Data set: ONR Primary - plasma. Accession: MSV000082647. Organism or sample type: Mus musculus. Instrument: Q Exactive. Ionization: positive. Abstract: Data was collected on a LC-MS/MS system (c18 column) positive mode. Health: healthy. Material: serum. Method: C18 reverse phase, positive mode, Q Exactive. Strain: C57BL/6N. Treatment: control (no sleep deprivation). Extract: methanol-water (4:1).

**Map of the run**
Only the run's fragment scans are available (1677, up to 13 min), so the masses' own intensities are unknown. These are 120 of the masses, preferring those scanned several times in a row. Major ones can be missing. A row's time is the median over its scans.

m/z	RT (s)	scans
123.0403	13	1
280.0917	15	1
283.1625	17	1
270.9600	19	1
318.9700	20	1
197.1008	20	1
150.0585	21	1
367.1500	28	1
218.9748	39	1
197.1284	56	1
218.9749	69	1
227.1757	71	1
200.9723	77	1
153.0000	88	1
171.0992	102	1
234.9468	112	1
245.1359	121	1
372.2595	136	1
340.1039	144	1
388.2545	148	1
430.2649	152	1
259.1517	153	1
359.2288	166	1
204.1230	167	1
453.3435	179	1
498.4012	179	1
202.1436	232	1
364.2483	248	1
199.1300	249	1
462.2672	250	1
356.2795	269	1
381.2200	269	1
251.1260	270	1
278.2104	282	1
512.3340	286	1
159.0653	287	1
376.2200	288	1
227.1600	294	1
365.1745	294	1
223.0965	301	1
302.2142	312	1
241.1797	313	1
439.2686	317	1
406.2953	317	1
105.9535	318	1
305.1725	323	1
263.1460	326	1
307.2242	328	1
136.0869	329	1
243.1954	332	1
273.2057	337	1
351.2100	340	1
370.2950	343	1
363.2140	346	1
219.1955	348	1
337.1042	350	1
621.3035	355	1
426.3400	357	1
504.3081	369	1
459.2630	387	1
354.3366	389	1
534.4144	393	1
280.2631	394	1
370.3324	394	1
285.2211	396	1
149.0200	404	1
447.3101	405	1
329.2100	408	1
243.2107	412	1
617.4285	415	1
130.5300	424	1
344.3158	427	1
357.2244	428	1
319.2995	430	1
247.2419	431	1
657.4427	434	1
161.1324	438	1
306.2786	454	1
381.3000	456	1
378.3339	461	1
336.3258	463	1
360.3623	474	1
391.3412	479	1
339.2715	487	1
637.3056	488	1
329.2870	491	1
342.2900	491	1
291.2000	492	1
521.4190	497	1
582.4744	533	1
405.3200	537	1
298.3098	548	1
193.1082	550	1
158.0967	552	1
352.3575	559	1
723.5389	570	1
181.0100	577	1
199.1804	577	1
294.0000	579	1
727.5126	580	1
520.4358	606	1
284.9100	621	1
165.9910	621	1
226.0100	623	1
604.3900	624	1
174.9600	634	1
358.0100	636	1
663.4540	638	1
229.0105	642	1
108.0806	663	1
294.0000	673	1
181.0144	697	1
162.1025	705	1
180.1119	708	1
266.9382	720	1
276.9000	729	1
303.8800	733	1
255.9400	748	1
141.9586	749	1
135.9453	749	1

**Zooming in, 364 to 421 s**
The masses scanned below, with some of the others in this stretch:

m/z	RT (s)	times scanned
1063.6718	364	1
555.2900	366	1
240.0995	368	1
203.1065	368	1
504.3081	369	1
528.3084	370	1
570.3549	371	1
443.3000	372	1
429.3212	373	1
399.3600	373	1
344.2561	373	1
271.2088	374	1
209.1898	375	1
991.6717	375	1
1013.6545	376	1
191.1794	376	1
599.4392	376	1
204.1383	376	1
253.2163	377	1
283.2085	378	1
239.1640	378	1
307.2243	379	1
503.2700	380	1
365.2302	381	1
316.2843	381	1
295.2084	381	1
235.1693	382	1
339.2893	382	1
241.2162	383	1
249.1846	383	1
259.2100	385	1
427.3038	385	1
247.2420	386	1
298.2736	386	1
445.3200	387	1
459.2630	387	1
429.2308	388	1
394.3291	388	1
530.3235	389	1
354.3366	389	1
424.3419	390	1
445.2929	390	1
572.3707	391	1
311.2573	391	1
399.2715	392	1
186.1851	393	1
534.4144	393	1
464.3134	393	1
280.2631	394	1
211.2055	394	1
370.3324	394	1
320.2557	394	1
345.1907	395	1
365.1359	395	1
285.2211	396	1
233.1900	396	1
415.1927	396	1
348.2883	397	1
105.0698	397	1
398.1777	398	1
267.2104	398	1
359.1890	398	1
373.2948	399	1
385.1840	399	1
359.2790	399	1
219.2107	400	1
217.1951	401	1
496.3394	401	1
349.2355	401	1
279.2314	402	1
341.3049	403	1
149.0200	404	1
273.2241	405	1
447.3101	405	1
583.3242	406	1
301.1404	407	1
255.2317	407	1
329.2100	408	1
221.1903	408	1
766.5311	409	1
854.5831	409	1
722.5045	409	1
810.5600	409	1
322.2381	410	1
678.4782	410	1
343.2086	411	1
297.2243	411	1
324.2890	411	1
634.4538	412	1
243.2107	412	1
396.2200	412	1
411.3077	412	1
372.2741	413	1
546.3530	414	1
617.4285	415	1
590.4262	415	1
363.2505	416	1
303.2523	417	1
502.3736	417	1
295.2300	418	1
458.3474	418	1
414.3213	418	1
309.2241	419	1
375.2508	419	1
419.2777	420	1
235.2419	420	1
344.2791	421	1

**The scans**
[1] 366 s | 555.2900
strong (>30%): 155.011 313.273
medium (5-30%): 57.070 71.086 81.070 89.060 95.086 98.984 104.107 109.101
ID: Tentatively the lipid LPI 16:0 (C25H49O12P, [M+H-H2O]+).
Fragment ions:
- 57.070 C4H9+
- 71.086 C5H11+
- 81.070 C6H9+
- 89.060 C4H9O2+
- 95.086 C7H11+
- 98.984 H4O4P+
- 109.101 C8H13+
- 155.011 C3H8O5P+
- 313.273 C19H37O3+

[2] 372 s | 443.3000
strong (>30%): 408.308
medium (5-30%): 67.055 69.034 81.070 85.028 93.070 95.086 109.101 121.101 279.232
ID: Tentative composition C24H43O7+.

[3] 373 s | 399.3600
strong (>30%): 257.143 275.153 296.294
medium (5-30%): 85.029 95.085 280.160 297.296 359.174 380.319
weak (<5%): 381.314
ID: [M+H]+ of C23H46N2O3; probably pendecamaine, CCCCCCCCCCCCCCCC(=O)NCCC[N+](C)(C)CC(=O)[O-] or a near isomer. Class: Carboxylic acids and derivatives.
Fragment ions:
- 85.029 C4H5O2+
- 95.085 C7H11+
- 296.294 C19H38NO+ loss of C4H9NO2

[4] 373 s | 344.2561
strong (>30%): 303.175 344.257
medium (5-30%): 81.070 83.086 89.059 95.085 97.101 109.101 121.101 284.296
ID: By mass alone: 121.101 C9H13+, 109.101 C8H13+, 97.101 C7H13+, 95.085 C7H11+, 89.059 C4H9O2+, 83.086 C6H11+, 81.070 C6H9+. No formula scored well. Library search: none.

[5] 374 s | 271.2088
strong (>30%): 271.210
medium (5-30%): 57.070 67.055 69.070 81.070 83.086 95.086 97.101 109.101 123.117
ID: Candidate ion formulas, none certain: C16H31OS+ 0.59. Under C16H31OS+: peaks explained: 123.117 C9H15+, 109.101 C8H13+, 97.101 C7H13+, 95.086 C7H11+, 83.086 C6H11+, 81.070 C6H9+, 69.070 C5H9+, 67.055 C5H7+, 57.070 C4H9+. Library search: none.

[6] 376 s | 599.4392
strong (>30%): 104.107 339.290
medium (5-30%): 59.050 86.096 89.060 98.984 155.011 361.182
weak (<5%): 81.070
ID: Tentatively the lipid LPC 21:0;O (C29H60NO8P, [M+NH4]+).
Fragment ions:
- 59.050 C3H7O+
- 86.096 C5H12N+
- 98.984 H4O4P+
- 104.107 C5H14NO+
- 155.011 C3H8O5P+

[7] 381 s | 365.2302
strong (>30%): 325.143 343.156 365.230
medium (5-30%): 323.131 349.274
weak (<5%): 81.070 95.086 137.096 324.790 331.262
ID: By mass alone: 137.096 C9H13O+, 95.086 C7H11+, 81.070 C6H9+. No formula scored well. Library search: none.

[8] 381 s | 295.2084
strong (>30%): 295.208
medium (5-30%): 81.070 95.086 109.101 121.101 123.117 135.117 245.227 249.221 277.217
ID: By mass alone: 135.117 C10H15+, 123.117 C9H15+, 121.101 C9H13+, 109.101 C8H13+, 95.086 C7H11+, 81.070 C6H9+. No formula scored well. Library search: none.

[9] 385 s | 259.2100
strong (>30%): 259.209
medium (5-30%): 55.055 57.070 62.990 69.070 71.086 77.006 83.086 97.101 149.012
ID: Tentative composition C15H31OS+.
Fragment ions:
- 55.055 C4H7+
- 57.070 C4H9+
- 62.990 CH3OS+ loss of C14H28
- 69.070 C5H9+ loss of C10H22OS
- 71.086 C5H11+ loss of C10H20OS
- 77.006 C2H5OS+ loss of C13H26
- 83.086 C6H11+ loss of C9H20OS
- 97.101 C7H13+ loss of C8H18OS
- 259.209 C15H31OS+ (precursor)

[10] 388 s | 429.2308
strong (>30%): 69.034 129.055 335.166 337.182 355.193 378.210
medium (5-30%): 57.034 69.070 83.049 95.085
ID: By mass alone: 129.055 C6H9O3+, 95.085 C7H11+, 83.049 C5H7O+, 69.070 C5H9+, 69.034 C4H5O+, 57.034 C3H5O+. No formula scored well. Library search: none.

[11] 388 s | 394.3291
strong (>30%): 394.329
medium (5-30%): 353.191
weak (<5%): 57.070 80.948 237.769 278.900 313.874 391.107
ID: Composition C22H45NNaO3+; not identified further. This ion alone may not settle the call.

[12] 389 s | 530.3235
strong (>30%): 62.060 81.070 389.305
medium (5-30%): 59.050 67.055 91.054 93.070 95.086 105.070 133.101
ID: Lipid: LPE 22:4 (C27H48NO7P, [M+H]+).
Fragment ions:
- 59.050 C3H7O+
- 62.060 C2H8NO+
- 67.055 C5H7+
- 81.070 C6H9+
- 91.054 C7H7+
- 93.070 C7H9+
- 95.086 C7H11+
- 105.070 C8H9+
- 133.101 C10H13+
- 389.305 C25H41O3+ loss of C2H8NO4P

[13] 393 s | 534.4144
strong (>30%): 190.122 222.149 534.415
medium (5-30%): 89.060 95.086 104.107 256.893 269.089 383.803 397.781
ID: By mass alone: 104.107 C5H14NO+, 95.086 C7H11+, 89.060 C4H9O2+. No formula scored well. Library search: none.

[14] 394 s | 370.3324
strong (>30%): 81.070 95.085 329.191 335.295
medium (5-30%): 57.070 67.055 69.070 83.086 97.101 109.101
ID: Tentative composition C22H44NO3+.
Fragment ions:
- 57.070 C4H9+
- 67.055 C5H7+
- 69.070 C5H9+
- 81.070 C6H9+
- 83.086 C6H11+
- 95.085 C7H11+
- 97.101 C7H13+
- 109.101 C8H13+
- 335.295 C22H39O2+ loss of H2O + NH3

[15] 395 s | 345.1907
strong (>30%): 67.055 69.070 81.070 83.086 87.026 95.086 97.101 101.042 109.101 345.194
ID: By mass alone: 109.101 C8H13+, 97.101 C7H13+, 95.086 C7H11+, 83.086 C6H11+, 81.070 C6H9+, 69.070 C5H9+, 67.055 C5H7+. No formula scored well. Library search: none.

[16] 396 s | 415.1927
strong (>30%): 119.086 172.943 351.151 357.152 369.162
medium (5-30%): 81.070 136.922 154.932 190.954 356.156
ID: By mass alone: 119.086 C9H11+, 81.070 C6H9+. No formula scored well. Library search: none.

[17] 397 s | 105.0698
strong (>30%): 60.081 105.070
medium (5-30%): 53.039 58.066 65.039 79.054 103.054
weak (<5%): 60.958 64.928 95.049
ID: Composition C8H9+; not identified further.

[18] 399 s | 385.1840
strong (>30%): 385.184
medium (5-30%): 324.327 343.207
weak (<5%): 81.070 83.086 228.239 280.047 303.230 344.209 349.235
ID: By mass alone: 83.086 C6H11+, 81.070 C6H9+. No formula scored well. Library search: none.

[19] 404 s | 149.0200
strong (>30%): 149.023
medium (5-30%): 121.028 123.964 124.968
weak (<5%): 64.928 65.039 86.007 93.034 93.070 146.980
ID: By mass alone: 93.034 C6H5O+, 65.039 C5H5+. No formula scored well. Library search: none.

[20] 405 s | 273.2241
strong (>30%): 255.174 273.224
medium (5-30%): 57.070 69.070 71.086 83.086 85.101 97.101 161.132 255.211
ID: By mass alone: 97.101 C7H13+, 85.101 C6H13+, 83.086 C6H11+, 71.086 C5H11+, 69.070 C5H9+, 57.070 C4H9+. No formula scored well. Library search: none.

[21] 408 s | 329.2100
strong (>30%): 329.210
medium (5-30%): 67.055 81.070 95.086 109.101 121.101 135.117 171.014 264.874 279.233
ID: Tentative composition C19H30NaO3+.
Fragment ions:
- 67.055 C5H7+
- 81.070 C6H9+
- 95.086 C7H11+
- 109.101 C8H13+
- 121.101 C9H13+
- 135.117 C10H15+ loss of C9H15NaO3
- 329.210 C19H30NaO3+ (precursor)

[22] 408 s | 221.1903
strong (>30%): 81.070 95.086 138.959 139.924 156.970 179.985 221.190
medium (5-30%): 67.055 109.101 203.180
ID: Likely formula C15H24O ([M+H]+, ion C15H25O+).

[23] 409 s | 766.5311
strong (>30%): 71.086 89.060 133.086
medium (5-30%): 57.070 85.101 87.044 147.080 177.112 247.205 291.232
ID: Tentatively CCCCCCCCCc1ccc(OCCOCCOCCOCCOCCOCCOCCOCCOCCOCCOCCOCCO)cc1 or a related isomer (C39H72O13, [M+NH4]+). Class: Phenol ethers.
Structure candidates for C39H72O13 [M+NH4]+, most likely first:
- CCCCCCCCCc1ccc(OCCOCCOCCOCCOCCOCCOCCOCCOCCOCCOCCOCCO)cc1 (0.34)
- CCCCCCC(C)(C)c1ccc(OCCOCCOCCOCCOCCOCCOCCOCCOCCOCCOCCOCCO)cc1 (0.10)
- CCC(C)CCC(CC)c1ccc(OCCOCCOCCOCCOCCOCCOCCOCCOCCOCCOCCOCCO)cc1 (0.06)
- CCCCC(CCCC)c1ccc(OCCOCCOCCOCCOCCOCCOCCOCCOCCOCCOCCOCCO)cc1 (0.03)
- not listed (0.47)
Fragment ions:
- 57.070 C4H9+
- 71.086 C5H11+
- 85.101 C6H13+
- 87.044 C4H7O2+
- 89.060 C4H9O2+
- 133.086 C6H13O3+
- 147.080 C10H11O+
- 177.112 C8H17O4+
- 247.205 C17H27O+
- 291.232 C19H31O2+

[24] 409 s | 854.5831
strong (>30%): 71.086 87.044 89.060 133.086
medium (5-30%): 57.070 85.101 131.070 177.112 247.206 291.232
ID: Tentatively CCCCCCCCCc1ccc(OCCOCCOCCOCCOCCOCCOCCOCCOCCOCCOCCOCCOCCOCCO)cc1 or a related isomer (C43H80O15, [M+NH4]+). Class: Phenol ethers.
Structure candidates for C43H80O15 [M+NH4]+, most likely first:
- CCCCCCCCCc1ccc(OCCOCCOCCOCCOCCOCCOCCOCCOCCOCCOCCOCCOCCOCCO)cc1 (0.33)
- CCC(C)CCC(CC)c1ccc(OCCOCCOCCOCCOCCOCCOCCOCCOCCOCCOCCOCCOCCOCCO)cc1 (0.06)
- CCCCCCC(C)(C)c1ccc(OCCOCCOCCOCCOCCOCCOCCOCCOCCOCCOCCOCCOCCOCCO)cc1 (0.04)
- not listed (0.57)
Fragment ions:
- 57.070 C4H9+
- 71.086 C5H11+
- 85.101 C6H13+
- 87.044 C4H7O2+
- 89.060 C4H9O2+
- 131.070 C6H11O3+
- 133.086 C6H13O3+
- 177.112 C8H17O4+
- 247.206 C17H27O+
- 291.232 C19H31O2+

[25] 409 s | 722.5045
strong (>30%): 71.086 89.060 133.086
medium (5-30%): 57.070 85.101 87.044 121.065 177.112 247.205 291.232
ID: Tentatively CCCCCCCCCc1ccc(OCCOCCOCCOCCOCCOCCOCCOCCOCCOCCOCCO)cc1 or a related isomer (C37H68O12, [M+NH4]+). Class: Phenol ethers.
Structure candidates for C37H68O12 [M+NH4]+, most likely first:
- CCCCCCCCCc1ccc(OCCOCCOCCOCCOCCOCCOCCOCCOCCOCCOCCO)cc1 (0.37)
- CCCCCCC(C)(C)c1ccc(OCCOCCOCCOCCOCCOCCOCCOCCOCCOCCOCCO)cc1 (0.11)
- CCC(C)CCC(CC)c1ccc(OCCOCCOCCOCCOCCOCCOCCOCCOCCOCCOCCO)cc1 (0.06)
- not listed (0.46)
Fragment ions:
- 57.070 C4H9+
- 71.086 C5H11+
- 85.101 C6H13+
- 87.044 C4H7O2+
- 89.060 C4H9O2+
- 121.065 C8H9O+
- 133.086 C6H13O3+
- 177.112 C8H17O4+
- 247.205 C17H27O+
- 291.232 C19H31O2+

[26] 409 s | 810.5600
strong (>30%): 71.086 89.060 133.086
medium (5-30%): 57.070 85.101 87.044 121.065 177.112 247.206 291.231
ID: Tentatively CCCCCCCCCc1ccc(OCCOCCOCCOCCOCCOCCOCCOCCOCCOCCOCCOCCOCCO)cc1 or a related isomer (C41H76O14, [M+NH4]+).
Structure candidates for C41H76O14 [M+NH4]+, most likely first:
- CCCCCCCCCc1ccc(OCCOCCOCCOCCOCCOCCOCCOCCOCCOCCOCCOCCOCCO)cc1 (0.23)
- CCCCCCC(C)(C)c1ccc(OCCOCCOCCOCCOCCOCCOCCOCCOCCOCCOCCOCCOCCO)cc1 (0.05)
- CCC(C)CCC(CC)c1ccc(OCCOCCOCCOCCOCCOCCOCCOCCOCCOCCOCCOCCOCCO)cc1 (0.05)
- CCCCCC(C)(CC)c1ccc(OCCOCCOCCOCCOCCOCCOCCOCCOCCOCCOCCOCCOCCO)cc1 (0.03)
- not listed (0.64)
Fragment ions:
- 57.070 C4H9+
- 71.086 C5H11+
- 85.101 C6H13+
- 87.044 C4H7O2+
- 89.060 C4H9O2+
- 121.065 C8H9O+
- 133.086 C6H13O3+
- 177.112 C8H17O4+
- 247.206 C17H27O+
- 291.231 C19H31O2+

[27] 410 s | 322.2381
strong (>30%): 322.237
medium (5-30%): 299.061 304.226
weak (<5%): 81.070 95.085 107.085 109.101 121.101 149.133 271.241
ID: Tentative composition C19H32NO3+.
Fragment ions:
- 81.070 C6H9+
- 95.085 C7H11+
- 107.085 C8H11+
- 109.101 C8H13+
- 121.101 C9H13+
- 149.133 C11H17+ loss of C8H15NO3
- 304.226 C19H30NO2+ loss of H2O
- 322.237 C19H32NO3+ (precursor)

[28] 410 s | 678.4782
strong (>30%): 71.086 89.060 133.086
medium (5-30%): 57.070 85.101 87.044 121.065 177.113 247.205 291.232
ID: Likely formula C35H64O11 ([M+NH4]+, ion C35H68NO11+). Class: Phenol ethers.
Structure candidates for C35H64O11 [M+NH4]+, most likely first:
- CCCCCCCCCc1ccc(OCCOCCOCCOCCOCCOCCOCCOCCOCCOCCO)cc1 (0.29)
- CCCCCCC(C)(C)c1ccc(OCCOCCOCCOCCOCCOCCOCCOCCOCCOCCO)cc1 (0.14)
- CC(C)C(C)CC(C)(C)c1ccc(OCCOCCOCCOCCOCCOCCOCCOCCOCCOCCO)cc1 (0.06)
- CC(C)CCCCCCc1ccc(OCCOCCOCCOCCOCCOCCOCCOCCOCCOCCO)cc1 (0.03)
- not listed (0.48)
Fragment ions:
- 57.070 C4H9+
- 71.086 C5H11+
- 85.101 C6H13+
- 87.044 C4H7O2+
- 89.060 C4H9O2+
- 121.065 C8H9O+
- 133.086 C6H13O3+
- 177.113 C8H17O4+
- 247.205 C17H27O+
- 291.232 C19H31O2+

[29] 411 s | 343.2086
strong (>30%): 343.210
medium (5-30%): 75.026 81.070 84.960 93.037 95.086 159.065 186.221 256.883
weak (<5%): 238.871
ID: By mass alone: 95.086 C7H11+, 81.070 C6H9+. No formula scored well. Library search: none.

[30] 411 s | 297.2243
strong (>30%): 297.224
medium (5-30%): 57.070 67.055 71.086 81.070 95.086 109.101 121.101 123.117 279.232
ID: By mass alone: 123.117 C9H15+, 121.101 C9H13+, 109.101 C8H13+, 95.086 C7H11+, 81.070 C6H9+, 71.086 C5H11+, 67.055 C5H7+, 57.070 C4H9+. Candidate ion formulas, none certain: C18H33OS+ 0.15. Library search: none.

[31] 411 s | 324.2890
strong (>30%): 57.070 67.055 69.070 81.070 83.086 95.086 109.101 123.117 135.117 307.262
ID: Likely formula C20H34O2 ([M+NH4]+, ion C20H38NO2+).
Fragment ions:
- 57.070 C4H9+
- 67.055 C5H7+
- 69.070 C5H9+
- 81.070 C6H9+
- 83.086 C6H11+
- 95.086 C7H11+
- 109.101 C8H13+
- 123.117 C9H15+
- 135.117 C10H15+ loss of C10H23NO2
- 307.262 C20H35O2+ loss of NH3

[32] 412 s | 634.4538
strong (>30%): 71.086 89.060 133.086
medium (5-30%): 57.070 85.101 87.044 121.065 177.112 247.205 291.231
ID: Level 2: Nonoxynol-9 | C33H60O10 | [M+NH4]+ | CCCCCCCCCc1ccc(OCCOCCOCCOCCOCCOCCOCCOCCOCCO)cc1. Compound class: Phenol ethers.
Fragment ions:
- 57.070 C4H9+
- 71.086 C5H11+
- 85.101 C6H13+
- 87.044 C4H7O2+
- 89.060 C4H9O2+
- 121.065 C8H9O+
- 133.086 C6H13O3+
- 177.112 C8H17O4+
- 247.205 C17H27O+
- 291.231 C19H31O2+

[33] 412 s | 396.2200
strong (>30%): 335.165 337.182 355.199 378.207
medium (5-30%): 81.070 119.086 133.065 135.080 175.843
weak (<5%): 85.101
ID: By mass alone: 135.080 C9H11O+, 119.086 C9H11+, 81.070 C6H9+. No formula scored well. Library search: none.

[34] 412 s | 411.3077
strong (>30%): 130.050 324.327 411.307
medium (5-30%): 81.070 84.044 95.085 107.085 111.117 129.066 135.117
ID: By mass alone: 135.117 C10H15+, 130.050 C5H8NO3+, 129.066 C5H9N2O2+, 111.117 C8H15+, 107.085 C8H11+, 95.085 C7H11+, 84.044 C4H6NO+, 81.070 C6H9+. Often a marker: 84.044 (glutamate or glutamine fragment); isomers are possible. No formula scored well. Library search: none.

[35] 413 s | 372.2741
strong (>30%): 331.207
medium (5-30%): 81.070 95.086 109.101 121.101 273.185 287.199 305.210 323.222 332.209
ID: Likely formula C20H34O5 ([M+NH4]+, ion C20H38NO5+). A better scan would help confirm this.
Fragment ions:
- 81.070 C6H9+
- 95.086 C7H11+
- 109.101 C8H13+
- 121.101 C9H13+
- 273.185 C18H25O2+
- 305.210 C19H29O3+
- 323.222 C19H31O4+

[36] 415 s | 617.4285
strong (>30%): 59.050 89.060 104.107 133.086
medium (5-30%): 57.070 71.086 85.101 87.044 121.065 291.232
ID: Comes out with scan 32, and the two masses fit one molecule, C33H60O10, as [M+NH4]+ there and [M+H]+ here. Without that clue: By mass alone: 133.086 C6H13O3+, 121.065 C8H9O+, 104.107 C5H14NO+, 89.060 C4H9O2+, 87.044 C4H7O2+, 85.101 C6H13+, 71.086 C5H11+, 59.050 C3H7O+, 57.070 C4H9+. Often a marker: 133.086 (polyethylene glycol unit), 104.107 (choline), 89.060 (polyethylene glycol unit); isomers are possible. No formula scored well. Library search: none.

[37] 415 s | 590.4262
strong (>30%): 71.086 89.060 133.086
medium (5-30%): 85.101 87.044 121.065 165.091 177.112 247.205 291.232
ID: Tentatively CCCCCCCCCc1ccc(OCCOCCOCCOCCOCCOCCOCCOCCO)cc1 or a related isomer (C31H56O9, [M+NH4]+). Class: Phenol ethers.
Structure candidates for C31H56O9 [M+NH4]+, most likely first:
- CCCCCCCCCc1ccc(OCCOCCOCCOCCOCCOCCOCCOCCO)cc1 (0.30)
- CCCCCCC(C)(C)c1ccc(OCCOCCOCCOCCOCCOCCOCCOCCO)cc1 (0.20)
- not listed (0.50)
Fragment ions:
- 71.086 C5H11+
- 85.101 C6H13+
- 87.044 C4H7O2+
- 121.065 C8H9O+
- 165.091 C10H13O2+
- 247.205 C17H27O+
- 291.232 C19H31O2+

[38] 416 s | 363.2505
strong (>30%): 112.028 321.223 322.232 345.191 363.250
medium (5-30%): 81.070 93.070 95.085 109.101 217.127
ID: Tentative composition C20H36NaO4+. This ion alone may not settle the call.

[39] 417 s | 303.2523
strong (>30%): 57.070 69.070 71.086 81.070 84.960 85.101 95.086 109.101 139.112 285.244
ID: Likely formula C17H34O4 ([M+H]+, ion C17H35O4+). Class: Glycerolipids.
Fragment ions:
- 57.070 C4H9+
- 69.070 C5H9+
- 71.086 C5H11+
- 81.070 C6H9+
- 85.101 C6H13+
- 95.086 C7H11+
- 109.101 C8H13+
- 139.112 C9H15O+

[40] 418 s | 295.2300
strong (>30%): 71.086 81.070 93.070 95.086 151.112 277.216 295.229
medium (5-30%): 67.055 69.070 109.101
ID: By mass alone: 95.086 C7H11+, 93.070 C7H9+, 81.070 C6H9+, 71.086 C5H11+, 69.070 C5H9+, 67.055 C5H7+. No formula scored well. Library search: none.

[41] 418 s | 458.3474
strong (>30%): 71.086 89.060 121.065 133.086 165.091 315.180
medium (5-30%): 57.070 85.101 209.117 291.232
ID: Likely formula C25H44O6 ([M+NH4]+, ion C25H48NO6+). Class: Benzene and substituted derivatives.
Structure candidates for C25H44O6 [M+NH4]+, most likely first:
- CCCCCCC(C)(C)c1ccc(OCCOCCOCCOCCOCCO)cc1 (0.28)
- CCCCCCCCCc1ccc(OCCOCCOCCOCCOCCO)cc1 (0.14)
- not listed (0.58)
Fragment ions:
- 57.070 C4H9+
- 71.086 C5H11+
- 85.101 C6H13+
- 121.065 C8H9O+
- 165.091 C10H13O2+
- 209.117 C12H17O3+
- 315.180 C16H27O6+ loss of C9H21N

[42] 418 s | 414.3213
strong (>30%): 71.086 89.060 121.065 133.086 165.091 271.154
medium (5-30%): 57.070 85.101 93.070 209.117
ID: Likely formula C23H40O5 ([M+NH4]+, ion C23H44NO5+).
Fragment ions:
- 57.070 C4H9+
- 71.086 C5H11+
- 85.101 C6H13+
- 93.070 C7H9+
- 121.065 C8H9O+
- 165.091 C10H13O2+
- 209.117 C12H17O3+
- 271.154 C14H23O5+ loss of C9H21N

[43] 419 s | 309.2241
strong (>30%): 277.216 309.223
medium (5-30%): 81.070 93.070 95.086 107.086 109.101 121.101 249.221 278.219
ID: By mass alone: 121.101 C9H13+, 109.101 C8H13+, 107.086 C8H11+, 95.086 C7H11+, 93.070 C7H9+, 81.070 C6H9+. No formula scored well. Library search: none.

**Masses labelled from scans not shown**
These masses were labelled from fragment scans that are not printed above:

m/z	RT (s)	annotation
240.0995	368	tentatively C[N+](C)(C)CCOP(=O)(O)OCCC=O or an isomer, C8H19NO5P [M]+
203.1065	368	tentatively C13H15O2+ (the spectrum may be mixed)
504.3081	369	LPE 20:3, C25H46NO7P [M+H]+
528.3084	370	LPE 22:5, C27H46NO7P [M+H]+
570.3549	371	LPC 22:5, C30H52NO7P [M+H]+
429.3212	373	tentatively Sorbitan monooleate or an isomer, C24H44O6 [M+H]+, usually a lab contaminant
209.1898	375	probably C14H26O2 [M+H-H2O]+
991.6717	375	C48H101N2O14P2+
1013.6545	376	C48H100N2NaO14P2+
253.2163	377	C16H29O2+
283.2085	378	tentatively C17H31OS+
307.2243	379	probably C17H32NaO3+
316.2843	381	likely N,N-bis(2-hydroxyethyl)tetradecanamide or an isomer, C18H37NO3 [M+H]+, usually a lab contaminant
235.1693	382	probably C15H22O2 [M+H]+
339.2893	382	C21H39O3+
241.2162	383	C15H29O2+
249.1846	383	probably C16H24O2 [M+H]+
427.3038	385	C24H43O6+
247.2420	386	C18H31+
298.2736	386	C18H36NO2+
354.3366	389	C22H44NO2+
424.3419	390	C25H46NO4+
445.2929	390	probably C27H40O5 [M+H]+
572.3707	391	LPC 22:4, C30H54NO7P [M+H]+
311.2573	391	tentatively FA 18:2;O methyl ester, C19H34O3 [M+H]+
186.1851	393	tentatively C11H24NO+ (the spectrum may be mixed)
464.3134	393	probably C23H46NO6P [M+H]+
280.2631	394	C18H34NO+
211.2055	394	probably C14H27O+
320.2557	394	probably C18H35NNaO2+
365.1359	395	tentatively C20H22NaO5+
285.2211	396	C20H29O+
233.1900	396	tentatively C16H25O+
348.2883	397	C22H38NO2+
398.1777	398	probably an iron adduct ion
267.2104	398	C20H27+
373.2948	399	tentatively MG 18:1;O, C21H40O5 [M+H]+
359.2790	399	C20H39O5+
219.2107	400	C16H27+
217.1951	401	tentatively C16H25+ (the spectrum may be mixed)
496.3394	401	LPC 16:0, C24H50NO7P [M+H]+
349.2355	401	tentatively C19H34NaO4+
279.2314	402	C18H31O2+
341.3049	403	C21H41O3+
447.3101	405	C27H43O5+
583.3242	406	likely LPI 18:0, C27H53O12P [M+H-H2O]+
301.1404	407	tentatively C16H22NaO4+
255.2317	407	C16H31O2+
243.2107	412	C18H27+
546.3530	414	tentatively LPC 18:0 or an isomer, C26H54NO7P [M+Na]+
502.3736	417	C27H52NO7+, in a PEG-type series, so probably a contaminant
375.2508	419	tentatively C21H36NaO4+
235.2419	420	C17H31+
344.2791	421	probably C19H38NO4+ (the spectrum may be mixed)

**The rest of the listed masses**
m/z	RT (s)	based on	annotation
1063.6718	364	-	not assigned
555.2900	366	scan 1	tentatively LPI 16:0, C25H49O12P [M+H-H2O]+
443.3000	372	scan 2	tentatively C24H43O7+
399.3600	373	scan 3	likely pendecamaine or an isomer, C23H46N2O3 [M+H]+, usually a lab contaminant
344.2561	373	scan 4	not assigned
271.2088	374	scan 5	not assigned
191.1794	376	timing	probably [M+H-2H2O]+ of the molecule that gives 209.1898 (C14H26O2)
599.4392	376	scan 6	tentatively LPC 21:0;O, C29H60NO8P [M+NH4]+
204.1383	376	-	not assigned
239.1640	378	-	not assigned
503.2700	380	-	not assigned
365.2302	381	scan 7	not assigned
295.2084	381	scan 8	not assigned
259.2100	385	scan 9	tentatively C15H31OS+
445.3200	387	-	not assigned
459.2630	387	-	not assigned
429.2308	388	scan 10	not assigned
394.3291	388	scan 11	probably C22H45NNaO3+
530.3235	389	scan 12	LPE 22:4, C27H48NO7P [M+H]+
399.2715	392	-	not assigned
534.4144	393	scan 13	not assigned
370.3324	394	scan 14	tentatively C22H44NO3+
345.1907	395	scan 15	not assigned
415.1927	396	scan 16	not assigned
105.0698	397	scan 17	probably C8H9+
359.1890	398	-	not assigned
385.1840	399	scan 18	not assigned
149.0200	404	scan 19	not assigned
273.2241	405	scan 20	not assigned
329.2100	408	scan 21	tentatively C19H30NaO3+
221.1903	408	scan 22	probably C15H24O [M+H]+
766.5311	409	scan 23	tentatively CCCCCCCCCc1ccc(OCCOCCOCCOCCOCCOCCOCCOCCOCCOCCOCCOCCO)cc1 or an isomer, C39H72O13 [M+NH4]+, usually a lab contaminant
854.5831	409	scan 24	tentatively CCCCCCCCCc1ccc(OCCOCCOCCOCCOCCOCCOCCOCCOCCOCCOCCOCCOCCOCCO)cc1 or an isomer, C43H80O15 [M+NH4]+, usually a lab contaminant
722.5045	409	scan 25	tentatively CCCCCCCCCc1ccc(OCCOCCOCCOCCOCCOCCOCCOCCOCCOCCOCCO)cc1 or an isomer, C37H68O12 [M+NH4]+, usually a lab contaminant
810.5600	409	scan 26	tentatively CCCCCCCCCc1ccc(OCCOCCOCCOCCOCCOCCOCCOCCOCCOCCOCCOCCOCCO)cc1 or an isomer, C41H76O14 [M+NH4]+, usually a lab contaminant
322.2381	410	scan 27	tentatively C19H32NO3+
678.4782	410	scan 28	probably C35H64O11 [M+NH4]+, in a PEG-type series, so probably a contaminant
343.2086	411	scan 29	not assigned
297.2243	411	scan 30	not assigned
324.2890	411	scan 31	probably C20H34O2 [M+NH4]+
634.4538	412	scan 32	putatively Nonoxynol-9, C33H60O10 [M+NH4]+, usually a lab contaminant
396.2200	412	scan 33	not assigned
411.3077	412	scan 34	not assigned
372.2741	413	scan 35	probably C20H34O5 [M+NH4]+
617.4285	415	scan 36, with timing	probably [M+H]+ of the molecule that gives 634.4538 (putatively Nonoxynol-9), usually a lab contaminant
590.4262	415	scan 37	tentatively CCCCCCCCCc1ccc(OCCOCCOCCOCCOCCOCCOCCOCCO)cc1 or an isomer, C31H56O9 [M+NH4]+, usually a lab contaminant
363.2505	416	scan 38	tentatively C20H36NaO4+
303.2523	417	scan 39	probably C17H34O4 [M+H]+
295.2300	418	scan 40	not assigned
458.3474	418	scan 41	probably C25H44O6 [M+NH4]+, in a PEG-type series, so probably a contaminant
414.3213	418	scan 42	probably C23H40O5 [M+NH4]+, in a PEG-type series, so probably a contaminant
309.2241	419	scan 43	not assigned
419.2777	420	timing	probably [M+Na]+ of the molecule that gives 414.3213 (C23H40O5), in a PEG-type series, so probably a contaminant

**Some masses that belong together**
- At 375 s, 2 masses probably come from one molecule, C14H26O2: 209.1898 [M+H-H2O]+ and 191.1794 [M+H-2H2O]+.
- At 412 s, 2 masses probably come from one molecule, putatively Nonoxynol-9 (C33H60O10), usually a lab contaminant: 634.4538 [M+NH4]+ and 617.4285 [M+H]+.
- At 418 s, 2 masses probably come from one molecule, C23H40O5, in a PEG-type series, so probably a contaminant: 414.3213 [M+NH4]+ and 419.2777 [M+Na]+.